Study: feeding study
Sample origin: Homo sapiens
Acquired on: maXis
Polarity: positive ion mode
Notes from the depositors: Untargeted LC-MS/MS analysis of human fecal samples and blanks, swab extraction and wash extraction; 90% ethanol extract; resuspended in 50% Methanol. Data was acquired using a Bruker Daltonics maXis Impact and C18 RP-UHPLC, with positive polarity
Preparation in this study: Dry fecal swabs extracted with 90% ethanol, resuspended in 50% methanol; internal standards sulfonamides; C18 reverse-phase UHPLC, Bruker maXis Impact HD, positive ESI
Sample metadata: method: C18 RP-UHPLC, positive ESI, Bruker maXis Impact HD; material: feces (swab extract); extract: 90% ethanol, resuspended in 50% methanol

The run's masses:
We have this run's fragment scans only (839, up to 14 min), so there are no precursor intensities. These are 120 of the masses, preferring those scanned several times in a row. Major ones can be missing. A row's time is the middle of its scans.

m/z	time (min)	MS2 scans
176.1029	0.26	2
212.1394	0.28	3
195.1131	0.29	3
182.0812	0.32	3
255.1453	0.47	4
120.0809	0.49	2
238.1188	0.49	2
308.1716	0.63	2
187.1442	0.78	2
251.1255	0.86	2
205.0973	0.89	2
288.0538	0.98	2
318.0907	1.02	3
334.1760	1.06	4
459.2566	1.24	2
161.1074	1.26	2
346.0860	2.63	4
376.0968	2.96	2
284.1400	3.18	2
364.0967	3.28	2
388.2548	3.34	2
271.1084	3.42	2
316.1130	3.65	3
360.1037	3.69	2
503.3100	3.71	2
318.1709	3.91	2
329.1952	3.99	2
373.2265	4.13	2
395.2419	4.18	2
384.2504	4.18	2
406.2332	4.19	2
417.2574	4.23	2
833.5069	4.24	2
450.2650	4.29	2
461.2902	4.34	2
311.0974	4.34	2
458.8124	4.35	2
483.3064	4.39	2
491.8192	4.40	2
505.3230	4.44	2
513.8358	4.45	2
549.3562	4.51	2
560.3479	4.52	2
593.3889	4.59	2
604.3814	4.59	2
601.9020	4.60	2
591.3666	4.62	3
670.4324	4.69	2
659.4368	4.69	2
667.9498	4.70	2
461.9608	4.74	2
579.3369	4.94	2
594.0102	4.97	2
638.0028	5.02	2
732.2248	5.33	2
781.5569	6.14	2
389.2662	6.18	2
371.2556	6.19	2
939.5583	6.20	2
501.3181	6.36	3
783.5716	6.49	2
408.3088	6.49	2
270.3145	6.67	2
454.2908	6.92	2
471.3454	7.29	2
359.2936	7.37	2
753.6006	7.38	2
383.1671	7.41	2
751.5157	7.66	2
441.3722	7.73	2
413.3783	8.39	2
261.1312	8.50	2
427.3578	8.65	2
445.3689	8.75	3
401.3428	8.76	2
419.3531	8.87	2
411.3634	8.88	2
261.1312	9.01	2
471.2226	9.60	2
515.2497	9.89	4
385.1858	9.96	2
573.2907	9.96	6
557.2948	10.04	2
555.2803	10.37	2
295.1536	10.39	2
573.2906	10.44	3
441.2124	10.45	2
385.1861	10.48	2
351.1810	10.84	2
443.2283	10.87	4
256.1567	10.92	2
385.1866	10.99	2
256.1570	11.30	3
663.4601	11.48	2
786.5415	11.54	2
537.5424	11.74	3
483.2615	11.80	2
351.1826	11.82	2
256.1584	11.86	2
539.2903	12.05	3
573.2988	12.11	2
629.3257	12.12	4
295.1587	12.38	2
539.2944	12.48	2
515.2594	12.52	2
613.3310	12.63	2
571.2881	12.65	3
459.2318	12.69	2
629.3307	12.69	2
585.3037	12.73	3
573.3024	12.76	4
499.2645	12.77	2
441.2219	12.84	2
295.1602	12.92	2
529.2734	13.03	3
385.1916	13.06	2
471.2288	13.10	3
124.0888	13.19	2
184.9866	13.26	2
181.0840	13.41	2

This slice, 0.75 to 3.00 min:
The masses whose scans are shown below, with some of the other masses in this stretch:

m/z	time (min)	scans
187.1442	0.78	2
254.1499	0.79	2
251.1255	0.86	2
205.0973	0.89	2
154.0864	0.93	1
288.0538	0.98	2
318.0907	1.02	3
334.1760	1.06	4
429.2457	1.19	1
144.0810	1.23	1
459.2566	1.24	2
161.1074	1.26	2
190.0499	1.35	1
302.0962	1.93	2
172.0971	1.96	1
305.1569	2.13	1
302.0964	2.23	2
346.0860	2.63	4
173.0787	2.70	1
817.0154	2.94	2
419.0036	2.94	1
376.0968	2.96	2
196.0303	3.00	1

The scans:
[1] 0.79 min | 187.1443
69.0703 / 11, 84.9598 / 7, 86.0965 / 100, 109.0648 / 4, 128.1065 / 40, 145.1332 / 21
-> [M+H]+ of C9H18N2O2: N-(5-acetamidopentyl)acetamide, CC(=O)NCCCCCNC(C)=O. Estimated probability 0.96. Likely class: Carboxylic acids and derivatives.
Structure candidates for C9H18N2O2 [M+H]+, most likely first: N-(5-acetamidopentyl)acetamide, CC(=O)NCCCCCNC(C)=O, p=0.96; none of these, p=0.04
Peaks: m/z 69.0703 C5H9+; m/z 86.0965 C5H12N+; m/z 109.0648 C7H9O+; m/z 128.1065 C7H14NO+ (piece *CCCCCNC(C)=O); m/z 145.1332 C7H17N2O+ loss of C2H2O

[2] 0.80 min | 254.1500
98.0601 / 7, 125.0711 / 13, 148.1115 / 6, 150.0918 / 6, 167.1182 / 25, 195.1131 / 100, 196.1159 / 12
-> Likely formula C12H19N3O3 ([M+H]+, ion C12H20N3O3+). Estimated probability 0.94. Likely class: Carboxylic acids and derivatives.
Structure candidates for C12H19N3O3 [M+H]+, most likely first: CC(=O)NCCCC1NC(=O)C2CCCN2C1=O (in silico), p=0.22; none of these, p=0.78
Peaks: m/z 98.0601 C5H8NO+; m/z 125.0711 C6H9N2O+; m/z 148.1115 C10H14N+; m/z 150.0918 C9H12NO+; m/z 167.1182 C9H15N2O+ loss of C3H5NO2; m/z 195.1131 C10H15N2O2+ loss of C2H5NO

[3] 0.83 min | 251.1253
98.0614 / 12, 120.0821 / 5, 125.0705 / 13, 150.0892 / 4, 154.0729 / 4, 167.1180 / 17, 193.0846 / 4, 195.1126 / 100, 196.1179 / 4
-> Not annotated.

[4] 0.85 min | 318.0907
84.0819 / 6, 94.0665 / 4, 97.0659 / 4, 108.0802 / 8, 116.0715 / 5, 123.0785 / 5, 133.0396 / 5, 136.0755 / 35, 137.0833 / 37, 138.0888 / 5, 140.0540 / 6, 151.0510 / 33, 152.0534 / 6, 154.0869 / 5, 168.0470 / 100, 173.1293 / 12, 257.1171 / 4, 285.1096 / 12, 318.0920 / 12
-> Candidate ion formulas, none certain: C15H16N3O3S+, score 0.77. The first would be C15H15N3O3S as [M+H]+. Under C15H16N3O3S+: fragments: 168.0470 C8H10NOS+, 154.0869 C8H12NO2+, 151.0510 C7H7N2O2+, 140.0540 C7H10NS+, 136.0755 C8H10NO+, 133.0396 C7H5N2O+, 116.0715 C5H10NO2+, 108.0802 C7H10N+, 97.0659 C6H9O+, 94.0665 C6H8N+, 84.0819 C5H10N+.

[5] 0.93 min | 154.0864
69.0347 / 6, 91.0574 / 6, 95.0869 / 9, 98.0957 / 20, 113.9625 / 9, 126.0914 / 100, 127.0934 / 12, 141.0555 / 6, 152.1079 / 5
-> [M+H-H2O]+ of C8H13NO3, probably Levetiracetam acid, CCC(C(=O)O)N1CCCC1=O. Estimated probability 0.81.
Structure candidates for C8H13NO3 [M+H-H2O]+, most likely first: Levetiracetam acid, CCC(C(=O)O)N1CCCC1=O, p=0.81; none of these, p=0.19
Peaks: m/z 69.0347 C4H5O+ loss of C4H7NO; m/z 95.0869 C7H11+ loss of CHNO2; m/z 98.0957 C6H12N+ loss of C2O2; m/z 126.0914 C7H12NO+ loss of CO

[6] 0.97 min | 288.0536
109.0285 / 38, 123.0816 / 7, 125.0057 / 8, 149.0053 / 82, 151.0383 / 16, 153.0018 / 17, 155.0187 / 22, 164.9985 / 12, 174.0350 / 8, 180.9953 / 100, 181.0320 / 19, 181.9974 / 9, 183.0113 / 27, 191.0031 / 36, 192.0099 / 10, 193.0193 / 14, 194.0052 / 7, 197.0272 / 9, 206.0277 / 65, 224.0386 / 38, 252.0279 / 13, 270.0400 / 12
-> Likely formula C11H13NO6S ([M+H]+, ion C11H14NO6S+). Estimated probability 0.96.
Peaks: m/z 109.0285 C6H5O2+; m/z 123.0816 C8H11O+; m/z 125.0057 C6H5OS+; m/z 149.0053 C8H5OS+; m/z 151.0383 C8H7O3+; m/z 153.0018 C7H5O2S+; m/z 164.9985 C8H5O2S+; m/z 180.9953 C8H5O3S+; m/z 181.0320 C9H9O2S+; m/z 183.0113 C8H7O3S+; m/z 192.0099 C9H6NO2S+; m/z 197.0272 C9H9O3S+ loss of C2H5NO3; m/z 206.0277 C10H8NO2S+; m/z 224.0386 C10H10NO3S+ loss of CH2O2 + H2O; m/z 270.0400 C11H12NO5S+ loss of H2O

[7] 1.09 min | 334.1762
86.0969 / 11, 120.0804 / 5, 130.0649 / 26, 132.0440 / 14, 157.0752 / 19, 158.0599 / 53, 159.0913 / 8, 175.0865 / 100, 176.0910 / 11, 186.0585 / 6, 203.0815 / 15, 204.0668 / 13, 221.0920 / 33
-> Likely formula C17H23N3O4 ([M+H]+, ion C17H24N3O4+). Estimated probability 0.80. Likely class: Carboxylic acids and derivatives.
Structure candidates for C17H23N3O4 [M+H]+, most likely first: CC(C)CC(NC(=O)C(N)CC1C(=O)Nc2ccccc21)C(=O)O, p=0.11; CC(C)CC(N)C(=O)NC(CC1C(=O)Nc2ccccc21)C(=O)O (in silico), p=0.04; none of these, p=0.85
Peaks: m/z 86.0969 C5H12N+; m/z 120.0804 C8H10N+; m/z 130.0649 C9H8N+; m/z 132.0440 C8H6NO+; m/z 157.0752 C10H9N2+; m/z 158.0599 C10H8NO+; m/z 159.0913 C10H11N2+; m/z 175.0865 C10H11N2O+; m/z 203.0815 C11H11N2O2+; m/z 204.0668 C11H10NO3+; m/z 221.0920 C11H13N2O3+

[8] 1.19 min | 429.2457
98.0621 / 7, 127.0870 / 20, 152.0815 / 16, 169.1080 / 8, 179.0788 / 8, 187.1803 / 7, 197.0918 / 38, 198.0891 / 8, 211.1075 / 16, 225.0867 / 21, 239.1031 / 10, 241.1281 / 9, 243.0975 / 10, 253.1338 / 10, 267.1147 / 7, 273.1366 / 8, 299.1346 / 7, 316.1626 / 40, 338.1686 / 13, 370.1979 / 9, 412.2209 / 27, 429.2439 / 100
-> Precursor loses NH3 to 412.2209. Candidate ion formulas, none certain: C21H34N4NaO4+, score 0.09.

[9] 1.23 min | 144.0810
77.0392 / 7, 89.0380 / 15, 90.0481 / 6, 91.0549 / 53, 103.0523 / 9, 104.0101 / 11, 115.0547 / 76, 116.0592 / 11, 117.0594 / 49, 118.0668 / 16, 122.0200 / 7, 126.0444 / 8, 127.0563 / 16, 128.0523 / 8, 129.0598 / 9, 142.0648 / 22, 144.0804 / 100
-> Ion formula C10H10N+; adduct and structure open. Estimated probability 1.00. Likely class: Indoles and derivatives.
Peaks: m/z 77.0392 C6H5+ loss of C4H5N; m/z 89.0380 C7H5+ loss of C3H5N; m/z 91.0549 C7H7+ loss of C3H3N; m/z 103.0523 C8H7+ loss of C2H3N; m/z 115.0547 C9H7+ loss of CH3N; m/z 118.0668 C8H8N+ loss of C2H2; m/z 144.0804 C10H10N+ (precursor)

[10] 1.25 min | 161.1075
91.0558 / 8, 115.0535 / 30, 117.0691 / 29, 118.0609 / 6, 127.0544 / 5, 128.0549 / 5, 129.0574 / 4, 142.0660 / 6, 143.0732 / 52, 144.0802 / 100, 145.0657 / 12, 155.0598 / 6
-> [M+H]+ of C10H12N2, probably Tryptamine, NCCc1c[nH]c2ccccc12. Estimated probability 0.82. Likely class: Indoles and derivatives.
Structure candidates for C10H12N2 [M+H]+, most likely first: Tryptamine, NCCc1c[nH]c2ccccc12, p=0.82; none of these, p=0.18
Peaks: m/z 91.0558 C7H7+ loss of C3H6N2; m/z 115.0535 C9H7+ loss of CH6N2; m/z 117.0691 C9H9+ loss of CH4N2; m/z 144.0802 C10H10N+ loss of NH3

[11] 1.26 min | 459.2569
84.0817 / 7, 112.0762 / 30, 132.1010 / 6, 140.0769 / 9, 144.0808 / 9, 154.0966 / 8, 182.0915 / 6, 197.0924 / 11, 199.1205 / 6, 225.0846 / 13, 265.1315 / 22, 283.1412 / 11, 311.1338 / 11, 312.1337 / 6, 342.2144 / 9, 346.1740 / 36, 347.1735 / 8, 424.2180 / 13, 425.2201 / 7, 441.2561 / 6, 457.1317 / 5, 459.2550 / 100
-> Precursor loses H2O + NH3 to 424.2180. Fragments with one fitting formula: 84.0817 C5H10N+. Candidate ion formulas, none certain: C24H35N4O5+, score 0.15.

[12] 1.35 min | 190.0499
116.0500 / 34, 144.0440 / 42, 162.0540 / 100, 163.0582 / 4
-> [M+H]+ of C10H7NO3, probably Kynurenic acid, O=C(O)c1cc(=O)c2ccccc2[nH]1. Estimated probability 0.79. Likely class: Quinolines and derivatives.
Structure candidates for C10H7NO3 [M+H]+, most likely first: Kynurenic acid, O=C(O)c1cc(=O)c2ccccc2[nH]1, p=0.79; 8-hydroxy-2-quinolinecarboxylic acid, O=C(O)c1ccc2cccc(O)c2n1, p=0.05; none of these, p=0.16
Peaks: m/z 116.0500 C8H6N+ loss of C2H2O3; m/z 144.0440 C9H6NO+ loss of CH2O2; m/z 162.0540 C9H8NO2+ loss of CO

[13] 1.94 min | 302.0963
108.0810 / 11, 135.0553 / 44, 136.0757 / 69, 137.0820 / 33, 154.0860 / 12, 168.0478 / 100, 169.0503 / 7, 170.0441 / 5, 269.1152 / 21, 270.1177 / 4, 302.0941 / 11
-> Tentatively Cc1c[nH]c(CSc2nc3ccc(O)cc3[nH]2)c(C)c1=O (C15H15N3O2S, [M+H]+). Estimated probability 0.57. Likely class: Benzimidazoles.
Structure candidates for C15H15N3O2S [M+H]+, most likely first: Cc1c[nH]c(CSc2nc3ccc(O)cc3[nH]2)c(C)c1=O, p=0.57; COc1ccnc(CSc2nc3c(O)cccc3[nH]2)c1C (in silico), p=0.04; none of these, p=0.39
Peaks: m/z 108.0810 C7H10N+; m/z 135.0553 C7H7N2O+; m/z 136.0757 C8H10NO+; m/z 154.0860 C8H12NO2+; m/z 168.0478 C8H10NOS+; m/z 302.0941 C15H16N3O2S+ (precursor)

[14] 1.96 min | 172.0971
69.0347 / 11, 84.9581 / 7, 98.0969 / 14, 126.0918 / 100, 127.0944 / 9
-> Likely formula C8H13NO3 ([M+H]+, ion C8H14NO3+). Estimated probability 0.95. Likely class: Carboxylic acids and derivatives.
Peaks: m/z 69.0347 C4H5O+; m/z 98.0969 C6H12N+ loss of C2H2O3; m/z 126.0918 C7H12NO+ loss of CH2O2

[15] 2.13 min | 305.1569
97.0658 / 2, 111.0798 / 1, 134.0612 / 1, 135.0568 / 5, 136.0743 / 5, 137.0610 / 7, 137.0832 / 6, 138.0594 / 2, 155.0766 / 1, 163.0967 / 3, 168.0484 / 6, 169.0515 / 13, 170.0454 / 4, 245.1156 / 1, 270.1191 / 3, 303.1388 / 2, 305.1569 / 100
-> Best ion formula, uncertain: C12H26NaO7+. This ion alone may not settle the call.

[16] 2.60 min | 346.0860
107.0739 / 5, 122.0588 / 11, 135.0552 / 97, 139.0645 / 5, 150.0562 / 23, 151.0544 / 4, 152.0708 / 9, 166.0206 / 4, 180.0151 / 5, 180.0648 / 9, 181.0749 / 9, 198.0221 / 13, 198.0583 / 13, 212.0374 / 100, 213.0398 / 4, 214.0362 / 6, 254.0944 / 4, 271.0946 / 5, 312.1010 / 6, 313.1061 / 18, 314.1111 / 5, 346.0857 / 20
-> Likely formula C16H15N3O4S ([M+H]+, ion C16H16N3O4S+). Estimated probability 0.97. Likely class: Benzimidazoles.
Structure candidates for C16H15N3O4S [M+H]+, most likely first: COc1c(C(=O)O)cnc(CSc2nc3ccc(O)cc3[nH]2)c1C (in silico), p=0.19; none of these, p=0.81
Peaks: m/z 122.0588 C7H8NO+; m/z 135.0552 C7H7N2O+; m/z 150.0562 C8H8NO2+; m/z 152.0708 C8H10NO2+; m/z 180.0648 C9H10NO3+; m/z 181.0749 C12H9N2+; m/z 198.0221 C8H8NO3S+; m/z 198.0583 C9H12NO2S+; m/z 212.0374 C9H10NO3S+; m/z 312.1010 C16H14N3O4+ loss of H2S; m/z 346.0857 C16H16N3O4S+ (precursor)

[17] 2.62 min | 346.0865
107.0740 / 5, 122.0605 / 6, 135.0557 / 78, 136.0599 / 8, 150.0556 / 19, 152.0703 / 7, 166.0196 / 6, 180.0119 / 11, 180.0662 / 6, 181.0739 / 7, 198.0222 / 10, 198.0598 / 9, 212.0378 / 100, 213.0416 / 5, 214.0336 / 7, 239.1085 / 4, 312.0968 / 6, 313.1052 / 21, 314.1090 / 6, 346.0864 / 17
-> Likely formula C16H15N3O4S ([M+H]+, ion C16H16N3O4S+). Estimated probability 0.97. Likely class: Benzimidazoles.
Structure candidates for C16H15N3O4S [M+H]+, most likely first: COc1c(C(=O)O)cnc(CSc2nc3ccc(O)cc3[nH]2)c1C (in silico), p=0.19; none of these, p=0.81
Peaks: m/z 122.0605 C7H8NO+; m/z 135.0557 C7H7N2O+; m/z 150.0556 C8H8NO2+; m/z 152.0703 C8H10NO2+; m/z 180.0119 C8H6NO2S+; m/z 180.0662 C9H10NO3+; m/z 198.0222 C8H8NO3S+; m/z 198.0598 C9H12NO2S+; m/z 212.0378 C9H10NO3S+; m/z 214.0336 C12H8NOS+; m/z 312.0968 C16H14N3O4+ loss of H2S; m/z 346.0864 C16H16N3O4S+ (precursor)

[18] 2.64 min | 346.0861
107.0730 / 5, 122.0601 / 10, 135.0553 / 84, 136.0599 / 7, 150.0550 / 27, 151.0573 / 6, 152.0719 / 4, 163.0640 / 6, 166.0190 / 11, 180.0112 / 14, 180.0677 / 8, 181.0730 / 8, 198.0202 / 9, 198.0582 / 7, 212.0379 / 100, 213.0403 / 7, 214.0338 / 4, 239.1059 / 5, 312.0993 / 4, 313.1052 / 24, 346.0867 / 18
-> Likely formula C16H15N3O4S ([M+H]+, ion C16H16N3O4S+). Estimated probability 0.97. Likely class: Benzimidazoles.
Structure candidates for C16H15N3O4S [M+H]+, most likely first: COc1c(C(=O)O)cnc(CSc2nc3ccc(O)cc3[nH]2)c1C (in silico), p=0.19; none of these, p=0.81
Peaks: m/z 122.0601 C7H8NO+; m/z 135.0553 C7H7N2O+; m/z 150.0550 C8H8NO2+; m/z 180.0112 C8H6NO2S+; m/z 198.0582 C9H12NO2S+; m/z 212.0379 C9H10NO3S+; m/z 214.0338 C12H8NOS+; m/z 312.0993 C16H14N3O4+ loss of H2S; m/z 346.0867 C16H16N3O4S+ (precursor)

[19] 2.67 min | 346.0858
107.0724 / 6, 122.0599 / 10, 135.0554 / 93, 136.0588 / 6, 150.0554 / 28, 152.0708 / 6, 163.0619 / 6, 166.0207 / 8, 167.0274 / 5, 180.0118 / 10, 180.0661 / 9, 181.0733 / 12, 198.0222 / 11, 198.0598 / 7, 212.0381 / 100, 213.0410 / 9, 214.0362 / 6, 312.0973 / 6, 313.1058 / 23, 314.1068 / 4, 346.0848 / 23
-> Likely formula C16H15N3O4S ([M+H]+, ion C16H16N3O4S+). Estimated probability 0.98. Likely class: Benzimidazoles.
Structure candidates for C16H15N3O4S [M+H]+, most likely first: COc1c(C(=O)O)cnc(CSc2nc3ccc(O)cc3[nH]2)c1C (in silico), p=0.19; none of these, p=0.81
Peaks: m/z 122.0599 C7H8NO+; m/z 135.0554 C7H7N2O+; m/z 150.0554 C8H8NO2+; m/z 152.0708 C8H10NO2+; m/z 167.0274 C7H7N2OS+; m/z 180.0118 C8H6NO2S+; m/z 180.0661 C9H10NO3+; m/z 198.0222 C8H8NO3S+; m/z 198.0598 C9H12NO2S+; m/z 212.0381 C9H10NO3S+; m/z 312.0973 C16H14N3O4+ loss of H2S; m/z 346.0848 C16H16N3O4S+ (precursor)

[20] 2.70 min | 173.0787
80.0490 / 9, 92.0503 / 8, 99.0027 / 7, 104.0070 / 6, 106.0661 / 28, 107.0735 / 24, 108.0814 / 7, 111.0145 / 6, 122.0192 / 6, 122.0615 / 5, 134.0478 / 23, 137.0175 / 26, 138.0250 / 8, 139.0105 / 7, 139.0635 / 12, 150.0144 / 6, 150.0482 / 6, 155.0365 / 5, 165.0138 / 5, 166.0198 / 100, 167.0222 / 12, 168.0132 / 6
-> Best ion formula, uncertain: C6H14NaO4+. This spectrum alone may not be enough to confirm it. Some main peaks are unassigned, so the spectrum may be mixed.

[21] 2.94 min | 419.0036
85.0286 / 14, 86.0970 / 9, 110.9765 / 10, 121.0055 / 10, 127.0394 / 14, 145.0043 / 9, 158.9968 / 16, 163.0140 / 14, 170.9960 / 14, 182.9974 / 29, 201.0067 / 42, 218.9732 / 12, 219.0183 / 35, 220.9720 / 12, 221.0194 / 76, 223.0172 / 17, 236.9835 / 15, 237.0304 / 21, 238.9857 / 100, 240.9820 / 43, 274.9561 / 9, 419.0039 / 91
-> [M+Na]+ of C12H19Cl3O8; probably Sucralose, OCC1OC(OC2(CCl)OC(CCl)C(O)C2O)C(O)C(O)C1Cl or a near isomer. Estimated probability 0.83. Likely class: Organooxygen compounds.
Structure candidates for C12H19Cl3O8 [M+Na]+, most likely first: Sucralose, OCC1OC(OC2(CCl)OC(CCl)C(O)C2O)C(O)C(O)C1Cl, p=0.31; OC1C(CCl)OC(OC2(CCl)OC(CCl)C(O)C2O)C(O)C1O, p=0.18; OCC1OC(CCl)(OC2OC(CCl)C(Cl)C(O)C2O)C(O)C1O, p=0.12; OCC1(OC2OC(CCl)C(Cl)C(O)C2O)OC(CCl)C(O)C1O, p=0.11; CC1(OC2OC(CO)C(Cl)C(O)C2O)OC(C(Cl)Cl)C(O)C1O, p=0.08; none of these, p=0.20
Peaks: m/z 85.0286 C4H5O2+; m/z 110.9765 C3H5Cl2+; m/z 127.0394 C6H7O3+; m/z 220.9720 C6H8Cl2NaO3+; m/z 223.0172 C11H8ClO3+; m/z 240.9820 C11H7Cl2O2+; m/z 419.0039 C12H19Cl3NaO8+ (precursor)

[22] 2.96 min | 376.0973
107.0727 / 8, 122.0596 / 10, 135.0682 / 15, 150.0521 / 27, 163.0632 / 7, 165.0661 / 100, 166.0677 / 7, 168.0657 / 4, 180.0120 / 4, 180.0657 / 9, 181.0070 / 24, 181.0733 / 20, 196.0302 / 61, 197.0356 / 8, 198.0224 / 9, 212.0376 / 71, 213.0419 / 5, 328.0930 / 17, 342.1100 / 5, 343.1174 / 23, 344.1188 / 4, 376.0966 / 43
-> Likely formula C17H17N3O5S ([M+H]+, ion C17H18N3O5S+). Estimated probability 0.94. Likely class: Benzimidazoles.
Peaks: m/z 122.0596 C7H8NO+; m/z 165.0661 C8H9N2O2+; m/z 168.0657 C8H10NO3+; m/z 180.0120 C8H6NO2S+; m/z 180.0657 C9H10NO3+; m/z 181.0070 C7H5N2O2S+; m/z 198.0224 C8H8NO3S+; m/z 212.0376 C9H10NO3S+; m/z 328.0930 C16H14N3O5+ loss of CH4S; m/z 342.1100 C17H16N3O5+ loss of H2S; m/z 376.0966 C17H18N3O5S+ (precursor)

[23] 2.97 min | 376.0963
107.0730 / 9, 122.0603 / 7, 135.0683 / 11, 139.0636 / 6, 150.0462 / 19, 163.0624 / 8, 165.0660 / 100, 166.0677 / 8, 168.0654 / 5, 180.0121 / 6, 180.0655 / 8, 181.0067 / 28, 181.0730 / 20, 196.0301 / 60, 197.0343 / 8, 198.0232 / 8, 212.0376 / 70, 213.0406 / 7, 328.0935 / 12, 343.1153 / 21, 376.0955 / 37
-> Likely formula C17H17N3O5S ([M+H]+, ion C17H18N3O5S+). Estimated probability 0.94. Likely class: Benzimidazoles.
Peaks: m/z 122.0603 C7H8NO+; m/z 165.0660 C8H9N2O2+; m/z 168.0654 C8H10NO3+; m/z 180.0121 C8H6NO2S+; m/z 180.0655 C9H10NO3+; m/z 181.0067 C7H5N2O2S+; m/z 198.0232 C8H8NO3S+; m/z 212.0376 C9H10NO3S+; m/z 328.0935 C16H14N3O5+ loss of CH4S; m/z 376.0955 C17H18N3O5S+ (precursor)

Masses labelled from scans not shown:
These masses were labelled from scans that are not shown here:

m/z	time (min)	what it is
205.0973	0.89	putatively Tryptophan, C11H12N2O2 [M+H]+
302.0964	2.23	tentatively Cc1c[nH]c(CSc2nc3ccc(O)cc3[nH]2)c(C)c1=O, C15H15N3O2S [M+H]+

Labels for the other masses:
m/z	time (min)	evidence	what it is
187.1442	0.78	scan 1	N-(5-acetamidopentyl)acetamide, C9H18N2O2 [M+H]+
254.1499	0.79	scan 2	probably C12H19N3O3 [M+H]+
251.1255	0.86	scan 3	unknown
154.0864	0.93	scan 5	likely Levetiracetam acid, C8H13NO3 [M+H-H2O]+
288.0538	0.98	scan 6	probably C11H13NO6S [M+H]+
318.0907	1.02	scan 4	unknown
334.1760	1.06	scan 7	probably C17H23N3O4 [M+H]+
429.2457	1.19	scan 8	unknown
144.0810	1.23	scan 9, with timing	probably [M+H-NH3]+ of the molecule that gives 161.1074 (likely Tryptamine)
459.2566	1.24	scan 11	unknown
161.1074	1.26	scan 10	likely Tryptamine, C10H12N2 [M+H]+
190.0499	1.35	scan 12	likely Kynurenic acid, C10H7NO3 [M+H]+
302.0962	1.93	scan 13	tentatively Cc1c[nH]c(CSc2nc3ccc(O)cc3[nH]2)c(C)c1=O, C15H15N3O2S [M+H]+
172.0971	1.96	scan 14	probably C8H13NO3 [M+H]+
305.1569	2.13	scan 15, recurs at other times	tentatively C12H26NaO7+ (perhaps background, or a peak's tail)
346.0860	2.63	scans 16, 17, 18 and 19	probably C16H15N3O4S [M+H]+
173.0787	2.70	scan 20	tentatively C6H14NaO4+ (the spectrum may be mixed)
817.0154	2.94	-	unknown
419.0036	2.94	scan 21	likely Sucralose or an isomer, C12H19Cl3O8 [M+Na]+
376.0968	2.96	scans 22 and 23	probably C17H17N3O5S [M+H]+
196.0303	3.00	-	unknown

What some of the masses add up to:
- At 1.26 min, 2 masses probably come from one molecule, likely Tryptamine (C10H12N2): 161.1074 [M+H]+ and 144.0810 [M+H-NH3]+.